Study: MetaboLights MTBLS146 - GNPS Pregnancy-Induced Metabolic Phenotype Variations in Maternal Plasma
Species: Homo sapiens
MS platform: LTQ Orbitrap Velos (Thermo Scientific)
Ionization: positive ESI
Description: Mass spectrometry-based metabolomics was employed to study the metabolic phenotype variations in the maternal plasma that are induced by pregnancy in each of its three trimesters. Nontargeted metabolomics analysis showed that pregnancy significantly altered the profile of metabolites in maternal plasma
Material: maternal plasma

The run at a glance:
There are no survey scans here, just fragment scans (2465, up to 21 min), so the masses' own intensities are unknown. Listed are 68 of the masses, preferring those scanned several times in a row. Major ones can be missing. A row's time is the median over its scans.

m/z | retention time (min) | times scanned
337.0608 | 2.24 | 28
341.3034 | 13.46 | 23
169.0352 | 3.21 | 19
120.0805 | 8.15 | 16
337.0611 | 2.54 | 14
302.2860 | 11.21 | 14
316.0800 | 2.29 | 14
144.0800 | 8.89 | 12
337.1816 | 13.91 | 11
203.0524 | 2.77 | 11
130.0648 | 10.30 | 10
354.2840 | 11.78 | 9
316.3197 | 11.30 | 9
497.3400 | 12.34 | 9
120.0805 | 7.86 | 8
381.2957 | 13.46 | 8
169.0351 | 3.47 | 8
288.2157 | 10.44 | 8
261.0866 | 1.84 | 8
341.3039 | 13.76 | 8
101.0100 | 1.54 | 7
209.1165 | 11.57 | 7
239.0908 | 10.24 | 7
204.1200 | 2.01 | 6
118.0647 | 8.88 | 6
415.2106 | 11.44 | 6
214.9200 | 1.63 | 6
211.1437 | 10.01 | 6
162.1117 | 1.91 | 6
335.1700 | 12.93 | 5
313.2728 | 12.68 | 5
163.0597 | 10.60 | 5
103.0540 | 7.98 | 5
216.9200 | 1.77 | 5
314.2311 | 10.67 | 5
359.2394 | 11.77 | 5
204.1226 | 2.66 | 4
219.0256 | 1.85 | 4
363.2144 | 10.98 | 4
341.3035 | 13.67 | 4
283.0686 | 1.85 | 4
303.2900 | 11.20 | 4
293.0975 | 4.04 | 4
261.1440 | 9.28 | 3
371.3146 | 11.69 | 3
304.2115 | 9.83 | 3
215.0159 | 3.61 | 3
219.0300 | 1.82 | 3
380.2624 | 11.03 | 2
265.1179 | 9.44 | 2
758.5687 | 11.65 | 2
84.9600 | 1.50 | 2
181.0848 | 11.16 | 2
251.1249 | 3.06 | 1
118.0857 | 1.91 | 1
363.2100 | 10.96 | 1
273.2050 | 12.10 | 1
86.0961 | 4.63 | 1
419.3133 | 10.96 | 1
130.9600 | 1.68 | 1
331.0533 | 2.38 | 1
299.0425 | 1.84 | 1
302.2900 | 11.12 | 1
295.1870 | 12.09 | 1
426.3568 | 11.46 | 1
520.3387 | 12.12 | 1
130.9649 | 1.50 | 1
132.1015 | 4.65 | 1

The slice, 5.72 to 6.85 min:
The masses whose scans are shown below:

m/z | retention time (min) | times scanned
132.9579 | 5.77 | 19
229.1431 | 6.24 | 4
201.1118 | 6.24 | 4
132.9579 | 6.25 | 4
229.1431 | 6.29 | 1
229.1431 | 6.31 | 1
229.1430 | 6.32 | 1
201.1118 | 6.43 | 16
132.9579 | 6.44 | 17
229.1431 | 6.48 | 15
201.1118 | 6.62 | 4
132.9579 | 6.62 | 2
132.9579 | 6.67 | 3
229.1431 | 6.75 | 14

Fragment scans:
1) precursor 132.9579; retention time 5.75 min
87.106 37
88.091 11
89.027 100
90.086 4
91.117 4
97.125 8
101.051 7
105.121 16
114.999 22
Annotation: Reads as inorganic or metal-containing ion. This scan alone may not settle the call. (p = 0.70)

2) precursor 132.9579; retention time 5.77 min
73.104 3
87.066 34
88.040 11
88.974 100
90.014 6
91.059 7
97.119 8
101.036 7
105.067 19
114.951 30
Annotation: Reads as inorganic or metal-containing ion. This scan alone may not settle the call. (p = 0.75)

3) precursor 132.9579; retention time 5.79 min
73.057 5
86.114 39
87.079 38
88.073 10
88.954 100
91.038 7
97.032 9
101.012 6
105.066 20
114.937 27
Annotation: Reads as inorganic or metal-containing ion. This scan alone may not settle the call. (p = 0.75)

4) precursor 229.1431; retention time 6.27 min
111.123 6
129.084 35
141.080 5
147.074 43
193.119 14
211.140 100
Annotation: Tentative composition C12H21O4+. This scan alone may not settle the call. Much of the strong signal is not assigned to this ion.

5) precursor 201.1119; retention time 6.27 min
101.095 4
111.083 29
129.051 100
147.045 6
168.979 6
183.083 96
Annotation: Tentative composition C10H17O4+. This scan alone may not settle the call. Much of the strong signal is not assigned to this ion.

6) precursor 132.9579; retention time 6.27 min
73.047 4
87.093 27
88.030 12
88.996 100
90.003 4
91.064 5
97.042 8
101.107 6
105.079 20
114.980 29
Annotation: Reads as inorganic or metal-containing ion. This scan alone may not settle the call. (p = 0.73)

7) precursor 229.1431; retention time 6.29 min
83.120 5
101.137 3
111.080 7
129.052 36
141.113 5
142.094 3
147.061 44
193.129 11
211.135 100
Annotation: Tentative composition C12H21O4+. This scan alone may not settle the call.

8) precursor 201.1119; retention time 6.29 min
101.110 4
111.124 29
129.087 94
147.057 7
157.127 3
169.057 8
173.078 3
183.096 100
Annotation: Tentative composition C10H17O4+. This scan alone may not settle the call. Much of the strong signal is not assigned to this ion.

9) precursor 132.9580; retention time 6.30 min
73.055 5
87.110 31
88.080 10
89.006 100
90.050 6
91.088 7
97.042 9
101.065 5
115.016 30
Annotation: Reads as inorganic or metal-containing ion. This scan alone may not settle the call. (p = 0.66)

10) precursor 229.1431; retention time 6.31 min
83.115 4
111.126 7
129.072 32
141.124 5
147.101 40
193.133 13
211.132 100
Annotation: Tentative composition C12H21O4+. This scan alone may not settle the call. (p = 0.86).
Fragment ions: 147.101 C7H15O3+ (C5H6O lost) | 211.132 C12H19O3+ (H2O lost)

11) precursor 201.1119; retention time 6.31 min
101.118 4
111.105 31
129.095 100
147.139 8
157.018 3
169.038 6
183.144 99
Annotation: Tentative composition C10H17O4+. This scan alone may not settle the call. Much of the strong signal is not assigned to this ion.

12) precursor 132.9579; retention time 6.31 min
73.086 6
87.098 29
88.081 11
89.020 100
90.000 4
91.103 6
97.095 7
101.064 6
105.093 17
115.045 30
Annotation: Reads as inorganic or metal-containing ion. This scan alone may not settle the call. (p = 0.72)

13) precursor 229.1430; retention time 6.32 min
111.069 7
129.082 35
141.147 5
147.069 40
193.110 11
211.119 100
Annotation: The ion is C12H21O4+. This scan alone may not settle the call. Much of the strong signal is not assigned to this ion.

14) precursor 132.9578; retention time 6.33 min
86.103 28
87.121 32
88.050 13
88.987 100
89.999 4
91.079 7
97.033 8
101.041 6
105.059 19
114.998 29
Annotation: Reads as inorganic or metal-containing ion. This scan alone may not settle the call. (p = 0.63)

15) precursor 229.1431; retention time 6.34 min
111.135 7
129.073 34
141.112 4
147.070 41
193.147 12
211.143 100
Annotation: Tentative composition C12H21O4+. This scan alone may not settle the call. Much of the strong signal is not assigned to this ion.

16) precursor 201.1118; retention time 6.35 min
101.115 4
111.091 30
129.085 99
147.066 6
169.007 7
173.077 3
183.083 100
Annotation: Tentative composition C10H17O4+. This scan alone may not settle the call. Much of the strong signal is not assigned to this ion.

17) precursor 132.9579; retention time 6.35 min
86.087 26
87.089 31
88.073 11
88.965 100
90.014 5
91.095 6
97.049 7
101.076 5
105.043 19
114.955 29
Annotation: Reads as inorganic or metal-containing ion. This scan alone may not settle the call. (p = 0.77)

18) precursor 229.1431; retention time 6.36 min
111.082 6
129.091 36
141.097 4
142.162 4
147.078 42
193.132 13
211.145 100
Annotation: Tentative composition C12H21O4+. This scan alone may not settle the call. Much of the strong signal is not assigned to this ion.

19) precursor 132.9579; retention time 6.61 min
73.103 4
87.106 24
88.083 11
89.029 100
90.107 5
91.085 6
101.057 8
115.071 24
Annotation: Reads as inorganic or metal-containing ion. This scan alone may not settle the call. (p = 0.70)

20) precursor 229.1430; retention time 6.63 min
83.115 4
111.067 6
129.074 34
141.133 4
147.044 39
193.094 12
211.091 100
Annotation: Tentative composition C12H21O4+. This scan alone may not settle the call. Much of the strong signal is not assigned to this ion.

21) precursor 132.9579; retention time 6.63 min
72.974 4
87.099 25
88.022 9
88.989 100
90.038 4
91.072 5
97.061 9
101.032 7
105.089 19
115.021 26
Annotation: Reads as inorganic or metal-containing ion. This scan alone may not settle the call. (p = 0.57)

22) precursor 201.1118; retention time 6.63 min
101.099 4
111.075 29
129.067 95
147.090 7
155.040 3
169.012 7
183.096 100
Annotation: Tentative composition C10H17O4+. This scan alone may not settle the call. Much of the strong signal is not assigned to this ion.

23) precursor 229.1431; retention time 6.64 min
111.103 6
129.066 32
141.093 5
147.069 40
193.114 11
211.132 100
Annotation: C12H21O4+; most likely C12H20O4 as [M+H]+. No structure assigned. (p = 0.73).
Fragment ions: 211.132 C12H19O3+ (H2O lost)

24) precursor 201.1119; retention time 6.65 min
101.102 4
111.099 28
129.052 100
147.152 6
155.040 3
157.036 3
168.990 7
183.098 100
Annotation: Tentative composition C10H17O4+. This scan alone may not settle the call. Much of the strong signal is not assigned to this ion.

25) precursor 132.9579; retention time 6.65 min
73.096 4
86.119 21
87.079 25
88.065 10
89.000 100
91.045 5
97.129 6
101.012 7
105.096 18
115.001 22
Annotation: Reads as inorganic or metal-containing ion. This scan alone may not settle the call. (p = 0.73)

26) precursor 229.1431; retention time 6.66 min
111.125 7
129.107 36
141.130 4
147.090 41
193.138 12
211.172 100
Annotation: Tentative composition C12H21O4+. This scan alone may not settle the call. Much of the strong signal is not assigned to this ion.

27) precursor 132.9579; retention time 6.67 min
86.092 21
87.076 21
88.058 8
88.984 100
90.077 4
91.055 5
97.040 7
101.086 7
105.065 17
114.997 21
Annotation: Reads as inorganic or metal-containing ion. This scan alone may not settle the call. (p = 0.77)

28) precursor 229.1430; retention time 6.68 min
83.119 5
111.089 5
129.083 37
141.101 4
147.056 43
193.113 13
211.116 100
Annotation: Tentative composition C12H21O4+. This scan alone may not settle the call. Much of the strong signal is not assigned to this ion.

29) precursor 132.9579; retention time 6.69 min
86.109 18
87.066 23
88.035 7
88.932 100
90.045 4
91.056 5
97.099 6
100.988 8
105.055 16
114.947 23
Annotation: Reads as inorganic or metal-containing ion. This scan alone may not settle the call. (p = 0.70)

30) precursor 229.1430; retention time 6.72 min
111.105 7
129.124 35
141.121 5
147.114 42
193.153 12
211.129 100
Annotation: The ion is C12H21O4+. This scan alone may not settle the call.

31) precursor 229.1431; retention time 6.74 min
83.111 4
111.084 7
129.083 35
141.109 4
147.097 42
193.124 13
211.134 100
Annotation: Tentative composition C12H21O4+. (p = 0.55).
Fragment ions: 193.124 C12H17O2+ (2 H2O lost) | 211.134 C12H19O3+ (H2O lost)

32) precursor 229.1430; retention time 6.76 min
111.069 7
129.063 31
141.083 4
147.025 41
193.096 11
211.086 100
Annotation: Tentative composition C12H21O4+. This scan alone may not settle the call. Much of the strong signal is not assigned to this ion.

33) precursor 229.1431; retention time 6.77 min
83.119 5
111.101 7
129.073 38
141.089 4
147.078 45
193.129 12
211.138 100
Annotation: Tentative composition C12H21O4+. This scan alone may not settle the call. Much of the strong signal is not assigned to this ion.

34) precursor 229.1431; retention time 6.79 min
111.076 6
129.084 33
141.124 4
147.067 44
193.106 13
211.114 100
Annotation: The ion is C12H21O4+. This scan alone may not settle the call. Much of the strong signal is not assigned to this ion.

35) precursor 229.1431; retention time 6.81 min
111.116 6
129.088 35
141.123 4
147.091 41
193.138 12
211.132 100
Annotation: C12H21O4+; most likely C12H20O4 as [M+H]+. No structure assigned. This scan alone may not settle the call. (p = 0.72).
Fragment ions: 111.116 C8H15+ | 211.132 C12H19O3+ (H2O lost)

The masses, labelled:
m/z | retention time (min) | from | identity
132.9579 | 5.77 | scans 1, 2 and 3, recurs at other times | probably an inorganic or metal-containing ion (perhaps background, or a peak's tail)
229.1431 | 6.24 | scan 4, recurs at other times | tentatively C12H21O4+ (the spectrum may be mixed) (perhaps background, or a peak's tail)
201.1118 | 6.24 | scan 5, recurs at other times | tentatively C10H17O4+ (the spectrum may be mixed) (perhaps background, or a peak's tail)
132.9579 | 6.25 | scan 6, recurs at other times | probably an inorganic or metal-containing ion (perhaps background, or a peak's tail)
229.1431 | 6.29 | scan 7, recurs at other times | tentatively C12H21O4+ (perhaps background, or a peak's tail)
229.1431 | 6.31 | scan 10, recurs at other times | tentatively C12H21O4+ (perhaps background, or a peak's tail)
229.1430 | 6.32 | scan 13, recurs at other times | probably C12H21O4+ (the spectrum may be mixed) (perhaps background, or a peak's tail)
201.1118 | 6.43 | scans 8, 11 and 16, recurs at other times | tentatively C10H17O4+ (the spectrum may be mixed) (perhaps background, or a peak's tail)
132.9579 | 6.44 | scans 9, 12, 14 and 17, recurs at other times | probably an inorganic or metal-containing ion (perhaps background, or a peak's tail)
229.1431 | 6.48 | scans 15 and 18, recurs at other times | tentatively C12H21O4+ (the spectrum may be mixed) (perhaps background, or a peak's tail)
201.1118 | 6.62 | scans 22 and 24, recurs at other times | tentatively C10H17O4+ (the spectrum may be mixed) (perhaps background, or a peak's tail)
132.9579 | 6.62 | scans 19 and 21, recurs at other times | probably an inorganic or metal-containing ion (perhaps background, or a peak's tail)
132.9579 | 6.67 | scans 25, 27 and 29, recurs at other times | probably an inorganic or metal-containing ion (perhaps background, or a peak's tail)
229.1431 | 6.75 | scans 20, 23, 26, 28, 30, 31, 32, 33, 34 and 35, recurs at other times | probably C12H20O4 [M+H]+ (perhaps background, or a peak's tail)